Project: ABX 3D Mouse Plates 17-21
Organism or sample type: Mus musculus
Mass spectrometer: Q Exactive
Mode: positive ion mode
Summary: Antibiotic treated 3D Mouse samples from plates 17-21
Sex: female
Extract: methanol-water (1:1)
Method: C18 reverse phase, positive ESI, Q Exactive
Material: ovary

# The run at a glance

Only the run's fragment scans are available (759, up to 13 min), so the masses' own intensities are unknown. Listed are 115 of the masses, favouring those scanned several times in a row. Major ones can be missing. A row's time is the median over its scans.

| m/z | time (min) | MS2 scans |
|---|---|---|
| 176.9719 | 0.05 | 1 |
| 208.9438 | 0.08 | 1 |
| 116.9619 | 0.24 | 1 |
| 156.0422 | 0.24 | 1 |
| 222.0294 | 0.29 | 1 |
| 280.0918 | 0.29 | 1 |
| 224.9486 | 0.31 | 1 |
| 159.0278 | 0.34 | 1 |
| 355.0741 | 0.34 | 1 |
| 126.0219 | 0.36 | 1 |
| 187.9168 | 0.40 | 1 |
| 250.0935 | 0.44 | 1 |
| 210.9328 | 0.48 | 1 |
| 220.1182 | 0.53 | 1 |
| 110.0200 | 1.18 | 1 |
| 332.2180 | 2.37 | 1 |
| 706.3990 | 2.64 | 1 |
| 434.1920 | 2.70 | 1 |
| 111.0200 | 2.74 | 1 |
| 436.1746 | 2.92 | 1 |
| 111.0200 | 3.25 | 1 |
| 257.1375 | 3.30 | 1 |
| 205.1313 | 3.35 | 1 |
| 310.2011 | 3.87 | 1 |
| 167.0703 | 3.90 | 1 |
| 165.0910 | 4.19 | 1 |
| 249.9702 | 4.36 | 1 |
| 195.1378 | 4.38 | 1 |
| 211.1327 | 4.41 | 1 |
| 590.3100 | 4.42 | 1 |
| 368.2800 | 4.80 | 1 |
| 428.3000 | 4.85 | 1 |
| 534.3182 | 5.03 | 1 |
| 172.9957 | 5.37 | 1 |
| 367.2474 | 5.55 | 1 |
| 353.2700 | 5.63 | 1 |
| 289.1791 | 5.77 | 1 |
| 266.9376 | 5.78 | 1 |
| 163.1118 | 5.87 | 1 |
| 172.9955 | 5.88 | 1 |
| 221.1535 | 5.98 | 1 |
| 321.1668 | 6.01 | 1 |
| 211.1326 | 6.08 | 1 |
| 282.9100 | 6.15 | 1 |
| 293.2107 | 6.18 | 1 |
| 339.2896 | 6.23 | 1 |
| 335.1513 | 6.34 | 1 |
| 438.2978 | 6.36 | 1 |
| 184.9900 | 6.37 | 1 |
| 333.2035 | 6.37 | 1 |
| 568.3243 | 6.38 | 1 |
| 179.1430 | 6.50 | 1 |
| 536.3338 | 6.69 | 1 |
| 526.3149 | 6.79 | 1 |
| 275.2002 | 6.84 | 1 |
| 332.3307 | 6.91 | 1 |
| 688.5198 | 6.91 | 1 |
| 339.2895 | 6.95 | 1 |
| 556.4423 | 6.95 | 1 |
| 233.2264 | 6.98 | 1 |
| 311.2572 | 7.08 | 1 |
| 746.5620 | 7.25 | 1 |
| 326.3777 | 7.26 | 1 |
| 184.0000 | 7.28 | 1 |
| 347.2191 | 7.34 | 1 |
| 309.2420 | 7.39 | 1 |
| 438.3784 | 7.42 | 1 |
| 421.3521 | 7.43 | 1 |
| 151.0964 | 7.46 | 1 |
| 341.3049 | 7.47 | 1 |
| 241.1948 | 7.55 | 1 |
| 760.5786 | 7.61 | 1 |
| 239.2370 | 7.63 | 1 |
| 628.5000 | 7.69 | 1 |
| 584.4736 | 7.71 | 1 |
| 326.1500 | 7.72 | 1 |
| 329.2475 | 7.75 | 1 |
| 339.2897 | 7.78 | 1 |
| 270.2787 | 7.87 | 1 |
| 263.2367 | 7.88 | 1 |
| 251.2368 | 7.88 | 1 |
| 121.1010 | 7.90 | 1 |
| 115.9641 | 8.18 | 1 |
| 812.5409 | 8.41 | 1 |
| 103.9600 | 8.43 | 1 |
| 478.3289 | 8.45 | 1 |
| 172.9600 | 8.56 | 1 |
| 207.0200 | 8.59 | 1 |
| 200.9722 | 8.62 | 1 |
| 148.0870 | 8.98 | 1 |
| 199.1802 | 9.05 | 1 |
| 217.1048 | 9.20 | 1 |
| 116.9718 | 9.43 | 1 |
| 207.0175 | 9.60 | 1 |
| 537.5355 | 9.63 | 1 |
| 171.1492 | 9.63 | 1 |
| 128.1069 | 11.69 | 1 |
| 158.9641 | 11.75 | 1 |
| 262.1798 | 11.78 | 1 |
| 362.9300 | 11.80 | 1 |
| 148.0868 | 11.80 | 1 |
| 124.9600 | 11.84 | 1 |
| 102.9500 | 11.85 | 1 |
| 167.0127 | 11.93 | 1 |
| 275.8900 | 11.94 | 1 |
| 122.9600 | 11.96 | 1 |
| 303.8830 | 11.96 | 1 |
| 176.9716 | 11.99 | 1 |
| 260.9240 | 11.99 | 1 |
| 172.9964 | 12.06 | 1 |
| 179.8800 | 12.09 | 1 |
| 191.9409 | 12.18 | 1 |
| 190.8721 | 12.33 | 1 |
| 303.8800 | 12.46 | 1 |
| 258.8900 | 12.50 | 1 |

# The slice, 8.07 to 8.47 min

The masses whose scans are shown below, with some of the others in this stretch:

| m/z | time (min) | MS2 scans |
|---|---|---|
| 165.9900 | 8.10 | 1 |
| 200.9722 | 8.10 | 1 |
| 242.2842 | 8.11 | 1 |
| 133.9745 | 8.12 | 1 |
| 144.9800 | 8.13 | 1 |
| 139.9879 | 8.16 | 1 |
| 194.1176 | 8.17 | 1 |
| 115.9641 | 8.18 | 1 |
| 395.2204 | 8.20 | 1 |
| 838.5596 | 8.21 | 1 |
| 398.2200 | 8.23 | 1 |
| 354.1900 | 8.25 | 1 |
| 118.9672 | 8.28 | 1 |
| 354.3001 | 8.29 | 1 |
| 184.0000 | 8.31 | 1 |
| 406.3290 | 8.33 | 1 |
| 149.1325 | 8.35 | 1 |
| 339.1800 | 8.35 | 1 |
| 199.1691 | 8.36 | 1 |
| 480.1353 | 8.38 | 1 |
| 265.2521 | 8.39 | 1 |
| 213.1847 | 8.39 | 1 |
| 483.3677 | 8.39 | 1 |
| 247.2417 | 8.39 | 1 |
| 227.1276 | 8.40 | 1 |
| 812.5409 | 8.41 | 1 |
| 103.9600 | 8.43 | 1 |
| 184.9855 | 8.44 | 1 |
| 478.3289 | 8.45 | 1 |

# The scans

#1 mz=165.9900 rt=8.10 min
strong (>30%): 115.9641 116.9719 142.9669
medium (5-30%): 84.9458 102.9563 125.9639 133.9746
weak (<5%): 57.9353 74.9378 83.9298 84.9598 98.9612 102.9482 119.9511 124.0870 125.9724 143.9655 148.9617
Likely inorganic or metal-containing ion.

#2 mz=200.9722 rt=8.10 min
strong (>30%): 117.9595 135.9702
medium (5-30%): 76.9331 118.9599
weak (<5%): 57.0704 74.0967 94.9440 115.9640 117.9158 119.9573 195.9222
Likely inorganic or metal-containing ion.

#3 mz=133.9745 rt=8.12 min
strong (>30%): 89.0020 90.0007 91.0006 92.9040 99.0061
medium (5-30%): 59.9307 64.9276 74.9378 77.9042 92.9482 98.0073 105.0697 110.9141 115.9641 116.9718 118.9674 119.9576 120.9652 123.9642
Likely inorganic or metal-containing ion. This scan alone may not settle the call.

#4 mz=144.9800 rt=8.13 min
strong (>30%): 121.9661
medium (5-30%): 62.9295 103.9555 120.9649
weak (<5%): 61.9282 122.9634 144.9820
Likely inorganic or metal-containing ion.

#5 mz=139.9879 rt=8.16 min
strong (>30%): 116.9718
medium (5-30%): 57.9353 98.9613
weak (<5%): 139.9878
Likely inorganic or metal-containing ion.

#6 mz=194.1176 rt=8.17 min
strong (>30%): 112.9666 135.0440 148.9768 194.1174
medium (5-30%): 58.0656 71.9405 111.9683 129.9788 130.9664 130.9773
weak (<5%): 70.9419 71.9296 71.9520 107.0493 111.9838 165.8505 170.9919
Tentatively (4-carboxyphenyl)methyl-trimethylazanium, C[N+](C)(C)Cc1ccc(C(=O)O)cc1 (C11H16NO2, [M]+).

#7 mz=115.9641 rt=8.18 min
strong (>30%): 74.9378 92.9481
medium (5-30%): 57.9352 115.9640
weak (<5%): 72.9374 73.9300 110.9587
Likely inorganic or metal-containing ion.

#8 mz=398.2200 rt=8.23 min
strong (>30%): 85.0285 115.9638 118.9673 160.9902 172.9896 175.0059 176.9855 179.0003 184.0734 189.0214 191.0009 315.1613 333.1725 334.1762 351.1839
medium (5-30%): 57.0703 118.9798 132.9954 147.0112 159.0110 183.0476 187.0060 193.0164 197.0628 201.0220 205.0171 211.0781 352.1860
Small ions: 85.0285 C4H5O2+, 57.0703 C4H9+. Ranked ion formulas (unconfirmed): C17H36NO7S+ 0.14.

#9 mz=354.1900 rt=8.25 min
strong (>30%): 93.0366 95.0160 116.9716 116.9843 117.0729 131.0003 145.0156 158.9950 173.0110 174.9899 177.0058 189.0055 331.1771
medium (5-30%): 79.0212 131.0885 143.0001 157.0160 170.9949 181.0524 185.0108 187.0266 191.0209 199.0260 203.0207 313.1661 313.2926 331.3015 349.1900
Unassigned.

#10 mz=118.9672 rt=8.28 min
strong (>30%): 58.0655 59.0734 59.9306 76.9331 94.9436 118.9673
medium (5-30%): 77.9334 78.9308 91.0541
Likely inorganic or metal-containing ion.

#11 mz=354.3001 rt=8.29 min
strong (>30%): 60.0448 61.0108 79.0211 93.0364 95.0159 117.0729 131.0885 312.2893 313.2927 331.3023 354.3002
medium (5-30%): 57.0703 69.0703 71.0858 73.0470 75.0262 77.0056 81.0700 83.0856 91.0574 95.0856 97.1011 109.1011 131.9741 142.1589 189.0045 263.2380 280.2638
Ion formula C21H40NO3+; adduct and structure open. This scan alone may not settle the call. Some main peaks are unassigned, so the spectrum may be mixed.

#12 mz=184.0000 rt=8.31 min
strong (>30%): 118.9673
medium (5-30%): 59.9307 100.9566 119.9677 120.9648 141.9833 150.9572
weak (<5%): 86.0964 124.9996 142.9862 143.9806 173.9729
Likely inorganic or metal-containing ion.

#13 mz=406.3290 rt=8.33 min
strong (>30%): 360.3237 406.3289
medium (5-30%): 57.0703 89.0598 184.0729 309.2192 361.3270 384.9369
Best ion formula, uncertain: C23H45NNaO3+. This scan alone may not settle the call.
Ranked candidates for C23H45NO3 [M+Na]+:
Serinolamide A, CCCCCCCCCCCCCC=CCCC(=O)N(C)C(CO)COC (21%)
11-(dodecanoylamino)undecanoic acid, CCCCCCCCCCCC(=O)NCCCCCCCCCCC(=O)O (3%)
not listed (76%)
Peak assignments:
57.0703: C4H9+
360.3237: C22H43NNaO+ (loss of CH2O2)
406.3289: precursor

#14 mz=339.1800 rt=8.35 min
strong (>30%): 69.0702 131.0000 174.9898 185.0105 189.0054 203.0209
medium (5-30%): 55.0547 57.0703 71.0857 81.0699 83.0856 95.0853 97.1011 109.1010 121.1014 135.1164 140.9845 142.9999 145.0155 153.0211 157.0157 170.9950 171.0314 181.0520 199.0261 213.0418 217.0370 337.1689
Best ion formula, uncertain: C18H27O6+. This spectrum alone may not be enough to confirm it. Some main peaks are unassigned, so the spectrum may be mixed.

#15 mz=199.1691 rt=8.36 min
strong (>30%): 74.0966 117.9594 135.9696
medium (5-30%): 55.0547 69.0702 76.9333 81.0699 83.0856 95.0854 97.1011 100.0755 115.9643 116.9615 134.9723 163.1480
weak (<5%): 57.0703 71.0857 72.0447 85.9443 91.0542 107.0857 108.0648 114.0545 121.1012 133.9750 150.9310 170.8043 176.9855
Ion C12H23O2+, likely [M+H]+ of C12H22O2; structure open. Some main peaks are unassigned, so the spectrum may be mixed.

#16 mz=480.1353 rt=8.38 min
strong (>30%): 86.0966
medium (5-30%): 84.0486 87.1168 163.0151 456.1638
Small ions: 87.1168 C6H15+, 86.0966 C5H12N+. Possible markers: 86.0966 (leucine or isoleucine immonium).

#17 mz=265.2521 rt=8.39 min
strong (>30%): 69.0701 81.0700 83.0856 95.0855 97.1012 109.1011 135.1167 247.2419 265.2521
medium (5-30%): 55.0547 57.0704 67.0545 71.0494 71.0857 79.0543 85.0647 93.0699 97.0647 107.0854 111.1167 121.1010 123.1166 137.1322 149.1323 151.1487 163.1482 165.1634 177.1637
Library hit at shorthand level: FA 18:1 | C18H34O2 | [M+H-H2O]+. Class: fatty acid.
Peak assignments:
55.0547: C4H7+
57.0704: C4H9+
67.0545: C5H7+
69.0701: C5H9+
71.0494: C4H7O+
71.0857: C5H11+
79.0543: C6H7+
81.0700: C6H9+
83.0856: C6H11+
85.0647: C5H9O+
93.0699: C7H9+
95.0855: C7H11+
97.0647: C6H9O+
97.1012: C7H13+
107.0854: C8H11+
109.1011: C8H13+
111.1167: C8H15+
121.1010: C9H13+
123.1166: C9H15+
135.1167: C10H15+
137.1322: C10H17+
149.1323: C11H17+
151.1487: C11H19+
163.1482: C12H19+
165.1634: C12H21+
177.1637: C13H21+ (loss of C5H12O)
247.2419: C18H31+ (loss of H2O)
265.2521: precursor

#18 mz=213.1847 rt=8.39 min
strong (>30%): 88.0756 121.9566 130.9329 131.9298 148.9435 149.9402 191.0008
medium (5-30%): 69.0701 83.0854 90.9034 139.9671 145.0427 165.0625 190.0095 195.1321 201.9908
Best ion formula, uncertain: C13H25O2+. Some main peaks are unassigned, so the spectrum may be mixed.

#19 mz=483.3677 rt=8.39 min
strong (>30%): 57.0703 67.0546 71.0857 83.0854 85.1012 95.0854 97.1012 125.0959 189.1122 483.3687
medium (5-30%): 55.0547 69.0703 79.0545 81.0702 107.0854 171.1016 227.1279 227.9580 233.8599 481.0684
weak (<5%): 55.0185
Ranked ion formulas (unconfirmed): C28H51O6+ 0.85. Top candidate: [M+H]+ of C28H50O6. Under C28H51O6+: fragment formulas: 227.1279 C12H19O4+, 189.1122 C9H17O4+, 171.1016 C9H15O3+, 125.0959 C8H13O+, 107.0854 C8H11+, 97.1012 C7H13+, 95.0854 C7H11+, 85.1012 C6H13+, 83.0854 C6H11+, 81.0702 C6H9+, 79.0545 C6H7+, 71.0857 C5H11+, 69.0703 C5H9+, 67.0546 C5H7+, 57.0703 C4H9+, 55.0547 C4H7+, 55.0185 C3H3O+. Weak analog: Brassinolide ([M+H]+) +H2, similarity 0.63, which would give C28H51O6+.

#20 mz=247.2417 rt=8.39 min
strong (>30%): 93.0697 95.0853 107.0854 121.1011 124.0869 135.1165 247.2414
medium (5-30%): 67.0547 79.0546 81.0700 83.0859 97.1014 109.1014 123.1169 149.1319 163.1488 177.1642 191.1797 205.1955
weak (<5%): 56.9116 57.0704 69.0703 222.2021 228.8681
Elutes with scan 17, and together they fit one molecule, C18H34O2, as [M+H-H2O]+ there and [M+H-2H2O]+ here. That would make the ion C18H31+.
Peak assignments:
57.0704: C4H9+
67.0547: C5H7+
69.0703: C5H9+
79.0546: C6H7+
81.0700: C6H9+
83.0859: C6H11+
93.0697: C7H9+
95.0853: C7H11+
97.1014: C7H13+
107.0854: C8H11+
109.1014: C8H13+
121.1011: C9H13+
123.1169: C9H15+
135.1165: C10H15+
149.1319: C11H17+ (loss of C7H14)
163.1488: C12H19+ (loss of C6H12)
177.1642: C13H21+ (loss of C5H10)
191.1797: C14H23+ (loss of C4H8)
205.1955: C15H25+ (loss of C3H6)
247.2414: precursor

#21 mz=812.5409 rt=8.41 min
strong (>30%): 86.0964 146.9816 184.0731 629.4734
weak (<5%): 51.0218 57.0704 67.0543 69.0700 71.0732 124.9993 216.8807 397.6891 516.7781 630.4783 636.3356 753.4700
Best ion formula, uncertain: C42H80NNaO10P+.
Peak assignments:
86.0964: C5H12N+
146.9816: C2H5NaO4P+
753.4700: C39H71NaO10P+ (loss of C3H9N)

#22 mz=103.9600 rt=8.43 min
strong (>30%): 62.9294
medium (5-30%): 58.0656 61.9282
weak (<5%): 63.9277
Likely inorganic or metal-containing ion.

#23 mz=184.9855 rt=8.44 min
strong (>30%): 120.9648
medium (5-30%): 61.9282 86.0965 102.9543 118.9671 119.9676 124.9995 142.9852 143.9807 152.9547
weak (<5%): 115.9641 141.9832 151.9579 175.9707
Likely inorganic or metal-containing ion.

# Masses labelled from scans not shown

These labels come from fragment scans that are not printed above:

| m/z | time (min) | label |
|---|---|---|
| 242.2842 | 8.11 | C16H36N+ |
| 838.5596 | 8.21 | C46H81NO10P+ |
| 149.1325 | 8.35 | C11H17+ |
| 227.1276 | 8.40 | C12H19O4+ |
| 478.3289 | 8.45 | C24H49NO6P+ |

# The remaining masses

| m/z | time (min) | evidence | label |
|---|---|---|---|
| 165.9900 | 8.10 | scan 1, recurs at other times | probably an inorganic or metal-containing ion (perhaps background, or a peak's tail) |
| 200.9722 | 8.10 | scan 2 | probably an inorganic or metal-containing ion |
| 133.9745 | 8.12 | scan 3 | probably an inorganic or metal-containing ion |
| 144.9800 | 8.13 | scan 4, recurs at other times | probably an inorganic or metal-containing ion (perhaps background, or a peak's tail) |
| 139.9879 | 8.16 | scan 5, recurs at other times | probably an inorganic or metal-containing ion (perhaps background, or a peak's tail) |
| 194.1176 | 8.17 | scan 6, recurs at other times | tentatively (4-carboxyphenyl)methyl-trimethylazanium, C11H16NO2 [M]+, usually a lab contaminant (perhaps background, or a peak's tail) |
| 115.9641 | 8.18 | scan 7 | probably an inorganic or metal-containing ion |
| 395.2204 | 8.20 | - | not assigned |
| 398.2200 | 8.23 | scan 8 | not assigned |
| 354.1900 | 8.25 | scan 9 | not assigned |
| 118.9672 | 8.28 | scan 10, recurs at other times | probably an inorganic or metal-containing ion (perhaps background, or a peak's tail) |
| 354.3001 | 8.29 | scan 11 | probably C21H40NO3+ (the spectrum may be mixed) |
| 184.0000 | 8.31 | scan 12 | probably an inorganic or metal-containing ion |
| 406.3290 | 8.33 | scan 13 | tentatively C23H45NNaO3+ |
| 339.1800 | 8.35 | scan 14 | tentatively C18H27O6+ (the spectrum may be mixed) |
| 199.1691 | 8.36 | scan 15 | probably C12H22O2 [M+H]+ (the spectrum may be mixed) |
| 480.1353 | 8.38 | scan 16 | not assigned |
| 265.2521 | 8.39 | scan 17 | putatively FA 18:1, C18H34O2 [M+H-H2O]+ |
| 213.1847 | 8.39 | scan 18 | tentatively C13H25O2+ (the spectrum may be mixed) |
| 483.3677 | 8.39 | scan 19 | not assigned |
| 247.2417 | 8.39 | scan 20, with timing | probably [M+H-2H2O]+ of the molecule that gives 265.2521 (putatively FA 18:1) |
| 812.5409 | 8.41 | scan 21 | tentatively C42H80NNaO10P+ |
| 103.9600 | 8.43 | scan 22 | probably an inorganic or metal-containing ion |
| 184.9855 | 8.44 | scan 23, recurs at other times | probably an inorganic or metal-containing ion (perhaps background, or a peak's tail) |

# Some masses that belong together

- At 8.39 min, 2 masses probably come from one molecule, putatively FA 18:1 (C18H34O2): 265.2521 [M+H-H2O]+ and 247.2417 [M+H-2H2O]+.